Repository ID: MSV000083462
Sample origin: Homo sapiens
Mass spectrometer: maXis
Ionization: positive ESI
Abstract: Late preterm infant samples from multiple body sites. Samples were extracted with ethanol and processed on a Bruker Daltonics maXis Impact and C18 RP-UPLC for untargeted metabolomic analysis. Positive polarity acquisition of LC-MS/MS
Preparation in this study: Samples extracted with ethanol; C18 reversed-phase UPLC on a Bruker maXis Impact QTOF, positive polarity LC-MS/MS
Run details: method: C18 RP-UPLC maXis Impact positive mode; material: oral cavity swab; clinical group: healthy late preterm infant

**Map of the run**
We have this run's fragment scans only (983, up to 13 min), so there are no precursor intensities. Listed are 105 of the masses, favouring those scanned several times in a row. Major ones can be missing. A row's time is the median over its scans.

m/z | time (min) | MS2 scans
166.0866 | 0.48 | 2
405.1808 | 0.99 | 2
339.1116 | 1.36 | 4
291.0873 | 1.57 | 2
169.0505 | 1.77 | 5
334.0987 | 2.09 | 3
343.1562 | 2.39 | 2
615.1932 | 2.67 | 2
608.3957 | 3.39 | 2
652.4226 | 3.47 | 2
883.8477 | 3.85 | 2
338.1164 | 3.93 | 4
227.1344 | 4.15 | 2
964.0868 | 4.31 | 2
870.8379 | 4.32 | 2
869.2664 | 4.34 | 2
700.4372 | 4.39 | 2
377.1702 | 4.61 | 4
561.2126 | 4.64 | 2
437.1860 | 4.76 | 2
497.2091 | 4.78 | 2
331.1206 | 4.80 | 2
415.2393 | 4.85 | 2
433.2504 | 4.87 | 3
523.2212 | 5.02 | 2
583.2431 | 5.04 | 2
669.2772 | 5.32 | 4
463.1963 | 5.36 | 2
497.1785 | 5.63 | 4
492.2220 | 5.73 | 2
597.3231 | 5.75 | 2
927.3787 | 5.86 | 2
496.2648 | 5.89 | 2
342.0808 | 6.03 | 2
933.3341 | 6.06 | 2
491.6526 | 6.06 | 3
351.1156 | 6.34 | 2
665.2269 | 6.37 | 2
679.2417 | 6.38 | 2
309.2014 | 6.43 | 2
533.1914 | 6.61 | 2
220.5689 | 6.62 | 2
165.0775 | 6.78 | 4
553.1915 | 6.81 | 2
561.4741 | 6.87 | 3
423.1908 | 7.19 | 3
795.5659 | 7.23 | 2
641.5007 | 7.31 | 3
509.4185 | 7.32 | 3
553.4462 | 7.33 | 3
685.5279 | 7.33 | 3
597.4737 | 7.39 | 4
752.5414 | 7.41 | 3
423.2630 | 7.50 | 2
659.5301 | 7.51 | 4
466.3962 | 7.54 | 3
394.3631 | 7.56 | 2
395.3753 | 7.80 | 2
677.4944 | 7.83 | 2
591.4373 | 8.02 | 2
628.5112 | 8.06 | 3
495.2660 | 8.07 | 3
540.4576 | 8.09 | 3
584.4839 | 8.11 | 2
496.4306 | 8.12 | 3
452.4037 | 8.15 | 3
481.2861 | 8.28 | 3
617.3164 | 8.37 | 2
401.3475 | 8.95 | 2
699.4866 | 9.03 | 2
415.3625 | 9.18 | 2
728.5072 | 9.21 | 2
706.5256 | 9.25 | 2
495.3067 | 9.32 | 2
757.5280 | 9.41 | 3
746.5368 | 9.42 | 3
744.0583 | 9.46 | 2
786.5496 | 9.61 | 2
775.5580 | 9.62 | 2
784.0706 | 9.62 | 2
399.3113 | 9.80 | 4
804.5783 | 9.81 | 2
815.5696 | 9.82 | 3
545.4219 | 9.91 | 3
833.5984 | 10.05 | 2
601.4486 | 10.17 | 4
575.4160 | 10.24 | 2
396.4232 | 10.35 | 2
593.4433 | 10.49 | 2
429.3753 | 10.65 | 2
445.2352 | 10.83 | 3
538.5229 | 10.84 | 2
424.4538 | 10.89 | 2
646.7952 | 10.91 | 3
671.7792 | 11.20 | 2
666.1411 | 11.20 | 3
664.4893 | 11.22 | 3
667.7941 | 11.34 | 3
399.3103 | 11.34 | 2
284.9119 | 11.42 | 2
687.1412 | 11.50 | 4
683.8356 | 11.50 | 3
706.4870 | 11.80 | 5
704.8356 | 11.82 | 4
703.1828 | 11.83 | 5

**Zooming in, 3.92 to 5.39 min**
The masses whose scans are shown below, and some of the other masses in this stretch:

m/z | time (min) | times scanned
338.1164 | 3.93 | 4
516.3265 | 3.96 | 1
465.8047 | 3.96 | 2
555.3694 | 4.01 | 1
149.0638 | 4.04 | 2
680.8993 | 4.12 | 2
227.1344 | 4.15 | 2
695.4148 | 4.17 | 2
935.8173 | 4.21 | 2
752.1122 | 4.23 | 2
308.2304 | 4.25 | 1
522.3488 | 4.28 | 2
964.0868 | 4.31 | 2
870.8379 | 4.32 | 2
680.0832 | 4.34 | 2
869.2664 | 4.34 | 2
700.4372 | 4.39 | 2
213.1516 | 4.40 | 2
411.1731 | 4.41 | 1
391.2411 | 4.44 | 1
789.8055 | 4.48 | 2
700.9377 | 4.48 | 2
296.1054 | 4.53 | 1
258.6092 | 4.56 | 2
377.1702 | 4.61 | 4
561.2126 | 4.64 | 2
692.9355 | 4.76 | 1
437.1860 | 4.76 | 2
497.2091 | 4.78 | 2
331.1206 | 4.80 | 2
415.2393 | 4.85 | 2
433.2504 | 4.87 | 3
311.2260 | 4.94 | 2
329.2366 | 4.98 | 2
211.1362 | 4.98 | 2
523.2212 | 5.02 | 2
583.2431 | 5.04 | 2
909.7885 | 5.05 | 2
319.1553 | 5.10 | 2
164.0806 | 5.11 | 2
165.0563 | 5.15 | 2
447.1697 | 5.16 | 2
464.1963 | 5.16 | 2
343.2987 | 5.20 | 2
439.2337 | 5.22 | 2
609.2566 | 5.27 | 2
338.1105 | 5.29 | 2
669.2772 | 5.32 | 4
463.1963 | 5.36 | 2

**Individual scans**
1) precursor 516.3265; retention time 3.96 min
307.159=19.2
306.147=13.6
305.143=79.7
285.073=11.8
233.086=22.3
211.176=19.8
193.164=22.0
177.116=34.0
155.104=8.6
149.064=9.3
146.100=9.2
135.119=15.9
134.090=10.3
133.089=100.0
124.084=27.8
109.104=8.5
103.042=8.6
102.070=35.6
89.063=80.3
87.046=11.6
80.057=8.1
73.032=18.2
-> By mass alone: 87.046 C4H7O2+. No confident formula. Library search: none.

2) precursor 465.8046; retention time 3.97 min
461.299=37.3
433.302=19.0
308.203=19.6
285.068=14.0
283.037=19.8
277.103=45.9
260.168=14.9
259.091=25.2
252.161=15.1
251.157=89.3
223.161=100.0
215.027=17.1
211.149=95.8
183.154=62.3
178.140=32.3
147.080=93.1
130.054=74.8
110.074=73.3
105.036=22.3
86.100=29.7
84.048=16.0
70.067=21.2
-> By mass alone: 70.067 C4H8N+. Often a marker: 70.067 (proline immonium); isomers are possible. No confident formula. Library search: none.

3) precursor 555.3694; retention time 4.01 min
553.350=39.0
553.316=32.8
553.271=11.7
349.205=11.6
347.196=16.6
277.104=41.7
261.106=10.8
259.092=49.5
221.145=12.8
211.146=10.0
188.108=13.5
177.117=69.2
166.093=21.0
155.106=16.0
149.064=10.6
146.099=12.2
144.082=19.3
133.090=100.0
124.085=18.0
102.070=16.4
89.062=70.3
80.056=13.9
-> By mass alone: 89.062 C4H9O2+. Often a marker: 89.062 (polyethylene glycol unit); isomers are possible. No confident formula. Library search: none.

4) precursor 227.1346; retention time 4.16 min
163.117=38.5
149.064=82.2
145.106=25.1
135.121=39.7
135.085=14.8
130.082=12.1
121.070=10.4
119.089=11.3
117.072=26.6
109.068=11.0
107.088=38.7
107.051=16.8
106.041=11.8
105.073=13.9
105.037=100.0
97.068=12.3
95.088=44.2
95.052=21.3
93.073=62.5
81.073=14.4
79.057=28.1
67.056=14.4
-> Mass differences fit CH2O2 + H2O to 163.117. By mass alone: 67.056 C5H7+. No confident formula. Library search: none.

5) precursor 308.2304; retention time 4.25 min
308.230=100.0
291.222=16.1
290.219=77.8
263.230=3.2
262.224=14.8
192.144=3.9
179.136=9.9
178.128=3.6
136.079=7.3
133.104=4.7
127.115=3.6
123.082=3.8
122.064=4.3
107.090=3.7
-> Mass differences fit H2O to 290.219, CH2O2 to 262.224. No confident formula. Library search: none.

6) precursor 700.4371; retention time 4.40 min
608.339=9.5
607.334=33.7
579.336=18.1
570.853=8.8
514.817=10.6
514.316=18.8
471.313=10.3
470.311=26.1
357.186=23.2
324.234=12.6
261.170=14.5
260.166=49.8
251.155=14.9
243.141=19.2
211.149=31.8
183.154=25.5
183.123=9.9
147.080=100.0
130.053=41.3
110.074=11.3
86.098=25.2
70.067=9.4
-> By mass alone: 86.098 C5H12N+, 70.067 C4H8N+. Often a marker: 86.098 (leucine or isoleucine immonium); isomers are possible. No confident formula. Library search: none.

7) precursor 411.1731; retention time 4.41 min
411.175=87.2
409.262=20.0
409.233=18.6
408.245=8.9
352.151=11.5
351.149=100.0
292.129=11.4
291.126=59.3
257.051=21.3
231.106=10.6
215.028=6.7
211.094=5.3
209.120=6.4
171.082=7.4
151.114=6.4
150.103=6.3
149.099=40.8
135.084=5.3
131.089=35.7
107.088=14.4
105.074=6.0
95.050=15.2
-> Mass differences fit C2H4O2 to 351.149. By mass alone: 151.114 C10H15O+. No confident formula. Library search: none.

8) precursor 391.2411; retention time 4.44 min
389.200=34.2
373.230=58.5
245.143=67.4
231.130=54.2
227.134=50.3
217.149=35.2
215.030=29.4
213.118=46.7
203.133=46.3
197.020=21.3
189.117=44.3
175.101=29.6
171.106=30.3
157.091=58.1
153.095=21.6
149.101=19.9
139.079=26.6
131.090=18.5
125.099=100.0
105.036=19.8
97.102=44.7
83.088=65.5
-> Mass differences fit H2O to 373.230. By mass alone: 97.102 C7H13+. No confident formula. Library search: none.

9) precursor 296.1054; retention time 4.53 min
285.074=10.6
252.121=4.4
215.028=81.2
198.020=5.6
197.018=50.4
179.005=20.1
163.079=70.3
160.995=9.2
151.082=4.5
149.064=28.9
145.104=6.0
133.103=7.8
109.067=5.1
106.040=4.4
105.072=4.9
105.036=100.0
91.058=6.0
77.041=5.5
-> Formula candidates: C13H18N3O3S+, score 0.17. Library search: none.

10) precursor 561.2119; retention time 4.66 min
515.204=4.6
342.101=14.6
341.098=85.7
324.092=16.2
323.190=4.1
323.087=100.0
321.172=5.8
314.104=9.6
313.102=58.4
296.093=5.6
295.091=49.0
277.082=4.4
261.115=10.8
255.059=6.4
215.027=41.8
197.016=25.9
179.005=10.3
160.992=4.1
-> Formula candidates: C27H33N2O11+, score 0.19; C24H37N2O11S+, score 0.09. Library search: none.

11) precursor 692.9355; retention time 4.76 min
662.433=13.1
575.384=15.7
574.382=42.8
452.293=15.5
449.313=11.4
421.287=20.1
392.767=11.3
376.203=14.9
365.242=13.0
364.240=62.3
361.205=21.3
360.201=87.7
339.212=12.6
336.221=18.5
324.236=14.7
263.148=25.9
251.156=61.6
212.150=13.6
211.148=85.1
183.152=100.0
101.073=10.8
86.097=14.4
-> By mass alone: 101.073 C4H9N2O+, 86.097 C5H12N+. No confident formula. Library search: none.

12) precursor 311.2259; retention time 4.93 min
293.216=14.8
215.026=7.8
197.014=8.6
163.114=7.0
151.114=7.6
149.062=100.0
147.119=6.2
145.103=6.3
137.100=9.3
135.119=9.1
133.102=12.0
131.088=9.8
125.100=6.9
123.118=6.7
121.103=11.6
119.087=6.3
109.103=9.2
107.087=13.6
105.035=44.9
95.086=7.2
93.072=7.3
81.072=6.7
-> Composition C18H31O4+; not identified further.
Peak formulas, by exact mass:
- 81.072 = C6H9+
- 93.072 = C7H9+
- 95.086 = C7H11+
- 105.035 = C7H5O+
- 107.087 = C8H11+
- 109.103 = C8H13+
- 119.087 = C9H11+
- 121.103 = C9H13+
- 123.118 = C9H15+
- 131.088 = C10H11+
- 133.102 = C10H13+
- 135.119 = C10H15+
- 145.103 = C11H13+
- 147.119 = C11H15+
- 149.062 = C9H9O2+
- 151.114 = C10H15O+
- 163.114 = C11H15O+
- 293.216 = C18H29O3+ (H2O lost)

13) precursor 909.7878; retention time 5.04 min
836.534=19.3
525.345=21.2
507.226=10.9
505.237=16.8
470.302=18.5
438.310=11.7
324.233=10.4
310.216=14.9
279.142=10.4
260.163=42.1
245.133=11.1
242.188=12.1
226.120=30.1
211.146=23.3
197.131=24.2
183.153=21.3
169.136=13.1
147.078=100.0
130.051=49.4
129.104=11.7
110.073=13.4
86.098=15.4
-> By mass alone: 169.136 C9H17N2O+, 86.098 C5H12N+. Often a marker: 86.098 (leucine or isoleucine immonium); isomers are possible. No confident formula. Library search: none.

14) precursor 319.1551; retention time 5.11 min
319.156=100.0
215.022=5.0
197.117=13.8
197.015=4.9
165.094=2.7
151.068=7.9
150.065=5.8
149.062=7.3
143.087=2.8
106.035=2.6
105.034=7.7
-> Likely formula C16H24O5 ([M+Na]+, ion C16H24NaO5+). Likely class: Benzene and substituted derivatives.
Chance of each structure for C16H24O5 [M+Na]+:
- 2-[2-(2-propoxyethoxy)ethoxy]ethyl benzoate, CCCOCCOCCOCCOC(=O)c1ccccc1 (in silico) 0.13
- 2-[2-(2-hydroxypropoxy)propoxy]propyl benzoate, CC(O)COC(C)COC(C)COC(=O)c1ccccc1 0.08
- CC(CO)OCC(C)OCC(C)OC(=O)c1ccccc1 0.06
- 2-[2-(2-propan-2-yloxyethoxy)ethoxy]ethyl benzoate, CC(C)OCCOCCOCCOC(=O)c1ccccc1 0.05
- not listed 0.68
Peak formulas, by exact mass:
- 105.034 = C7H5O+
- 143.087 = C11H11+
- 149.062 = C9H9O2+
- 319.156 = C16H24NaO5+ (precursor)

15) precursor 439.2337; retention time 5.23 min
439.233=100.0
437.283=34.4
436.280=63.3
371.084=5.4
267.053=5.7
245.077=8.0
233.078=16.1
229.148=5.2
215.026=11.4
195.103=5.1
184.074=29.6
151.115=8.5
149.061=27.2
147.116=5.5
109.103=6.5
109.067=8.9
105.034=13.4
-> By mass alone: 109.103 C8H13+, 109.067 C7H9O+. No confident formula. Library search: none.

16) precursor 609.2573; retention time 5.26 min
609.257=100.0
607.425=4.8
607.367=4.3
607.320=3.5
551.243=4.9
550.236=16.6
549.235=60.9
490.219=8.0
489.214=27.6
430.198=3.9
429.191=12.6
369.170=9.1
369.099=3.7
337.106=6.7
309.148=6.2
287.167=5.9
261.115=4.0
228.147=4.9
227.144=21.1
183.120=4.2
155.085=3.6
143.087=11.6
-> Likely formula C28H42O13 ([M+Na]+, ion C28H42NaO13+). This scan alone may not settle the call.
Peak formulas, by exact mass:
- 143.087 = C11H11+
- 261.115 = C15H17O4+
- 287.167 = C18H23O3+
- 369.099 = C11H22NaO12+
- 369.170 = C20H26NaO5+
- 429.191 = C22H30NaO7+
- 609.257 = C28H42NaO13+ (precursor)

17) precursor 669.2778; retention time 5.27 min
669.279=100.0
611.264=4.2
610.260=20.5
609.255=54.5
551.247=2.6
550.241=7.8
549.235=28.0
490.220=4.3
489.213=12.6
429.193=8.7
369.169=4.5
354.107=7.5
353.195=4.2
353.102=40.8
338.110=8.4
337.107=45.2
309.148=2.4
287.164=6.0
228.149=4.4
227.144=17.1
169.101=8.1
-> Best ion formula, uncertain: C30H46NaO15+.
Peak formulas, by exact mass:
- 227.144 = C16H19O+
- 369.169 = C20H26NaO5+
- 489.213 = C24H34NaO9+
- 609.255 = C28H42NaO13+ (C2H4O2 lost)
- 669.279 = C30H46NaO15+ (precursor)

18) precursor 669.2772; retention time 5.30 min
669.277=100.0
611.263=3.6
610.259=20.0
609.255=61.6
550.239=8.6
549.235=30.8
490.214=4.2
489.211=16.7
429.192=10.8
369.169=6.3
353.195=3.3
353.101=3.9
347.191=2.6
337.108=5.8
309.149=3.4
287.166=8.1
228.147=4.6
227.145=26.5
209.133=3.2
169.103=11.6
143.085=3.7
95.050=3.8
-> Likely formula C30H46O15 ([M+Na]+, ion C30H46NaO15+). This scan alone may not settle the call.
Peak formulas, by exact mass:
- 95.050 = C6H7O+
- 169.103 = C13H13+
- 227.145 = C16H19O+
- 347.191 = C20H27O5+
- 369.169 = C20H26NaO5+
- 429.192 = C22H30NaO7+
- 489.211 = C24H34NaO9+
- 609.255 = C28H42NaO13+ (C2H4O2 lost)
- 669.277 = C30H46NaO15+ (precursor)

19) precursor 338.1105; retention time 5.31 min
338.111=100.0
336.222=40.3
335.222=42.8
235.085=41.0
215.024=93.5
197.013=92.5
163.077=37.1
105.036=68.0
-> Best ion formula, uncertain: C18H18NaO5+. What was isolated is the M+1 isotope of that ion.

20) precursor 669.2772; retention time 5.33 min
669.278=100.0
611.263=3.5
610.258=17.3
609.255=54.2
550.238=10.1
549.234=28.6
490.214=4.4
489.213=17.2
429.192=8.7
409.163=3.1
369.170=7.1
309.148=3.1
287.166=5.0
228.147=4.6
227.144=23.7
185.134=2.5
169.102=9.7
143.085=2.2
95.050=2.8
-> Likely formula C30H46O15 ([M+Na]+, ion C30H46NaO15+). This scan alone may not settle the call.
Peak formulas, by exact mass:
- 95.050 = C6H7O+
- 169.102 = C13H13+
- 185.134 = C14H17+
- 369.170 = C20H26NaO5+
- 429.192 = C22H30NaO7+
- 489.213 = C24H34NaO9+
- 609.255 = C28H42NaO13+ (C2H4O2 lost)
- 669.278 = C30H46NaO15+ (precursor)

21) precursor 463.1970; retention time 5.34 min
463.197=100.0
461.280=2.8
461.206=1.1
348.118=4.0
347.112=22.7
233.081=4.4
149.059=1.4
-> Likely formula C22H32O9 ([M+Na]+, ion C22H32NaO9+).
Peak formulas, by exact mass:
- 347.112 = C16H20NaO7+
- 463.197 = C22H32NaO9+ (precursor)

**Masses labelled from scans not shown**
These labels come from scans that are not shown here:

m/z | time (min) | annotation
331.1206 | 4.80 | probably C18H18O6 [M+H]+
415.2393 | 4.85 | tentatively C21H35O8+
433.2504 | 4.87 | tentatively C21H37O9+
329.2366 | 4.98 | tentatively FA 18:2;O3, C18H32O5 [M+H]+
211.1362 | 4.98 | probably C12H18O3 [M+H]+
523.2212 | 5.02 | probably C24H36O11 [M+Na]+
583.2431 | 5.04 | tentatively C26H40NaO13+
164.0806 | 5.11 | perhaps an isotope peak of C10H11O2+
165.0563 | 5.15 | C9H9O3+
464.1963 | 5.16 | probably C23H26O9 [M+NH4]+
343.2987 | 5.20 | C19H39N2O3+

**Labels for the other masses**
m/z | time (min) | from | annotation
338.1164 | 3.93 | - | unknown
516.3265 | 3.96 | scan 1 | unknown
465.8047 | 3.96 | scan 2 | unknown
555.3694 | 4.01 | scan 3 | unknown
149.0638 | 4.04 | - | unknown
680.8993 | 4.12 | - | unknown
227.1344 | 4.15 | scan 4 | unknown
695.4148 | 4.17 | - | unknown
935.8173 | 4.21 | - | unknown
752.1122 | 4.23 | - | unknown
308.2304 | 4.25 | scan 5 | unknown
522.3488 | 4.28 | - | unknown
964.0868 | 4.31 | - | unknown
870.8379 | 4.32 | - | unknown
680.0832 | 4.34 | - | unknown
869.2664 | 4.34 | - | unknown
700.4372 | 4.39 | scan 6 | unknown
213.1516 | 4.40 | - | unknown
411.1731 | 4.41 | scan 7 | unknown
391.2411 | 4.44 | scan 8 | unknown
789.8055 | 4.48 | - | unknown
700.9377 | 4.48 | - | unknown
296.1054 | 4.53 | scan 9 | unknown
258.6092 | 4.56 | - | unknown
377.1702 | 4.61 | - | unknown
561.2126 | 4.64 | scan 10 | unknown
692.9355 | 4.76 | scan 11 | unknown
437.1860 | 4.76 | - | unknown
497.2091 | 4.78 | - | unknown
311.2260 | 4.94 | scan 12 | C18H31O4+
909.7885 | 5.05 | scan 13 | unknown
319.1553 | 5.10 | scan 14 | probably C16H24O5 [M+Na]+
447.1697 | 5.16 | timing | probably [M+H]+ of the molecule that gives 464.1963 (C23H26O9)
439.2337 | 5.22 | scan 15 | unknown
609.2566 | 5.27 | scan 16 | probably C28H42O13 [M+Na]+
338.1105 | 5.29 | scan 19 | perhaps an isotope peak of C18H18NaO5+
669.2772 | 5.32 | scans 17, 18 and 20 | probably C30H46O15 [M+Na]+
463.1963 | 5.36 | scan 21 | probably C22H32O9 [M+Na]+

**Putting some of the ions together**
- At 5.16 min, 2 masses probably come from one molecule, C23H26O9: 464.1963 [M+NH4]+ and 447.1697 [M+H]+.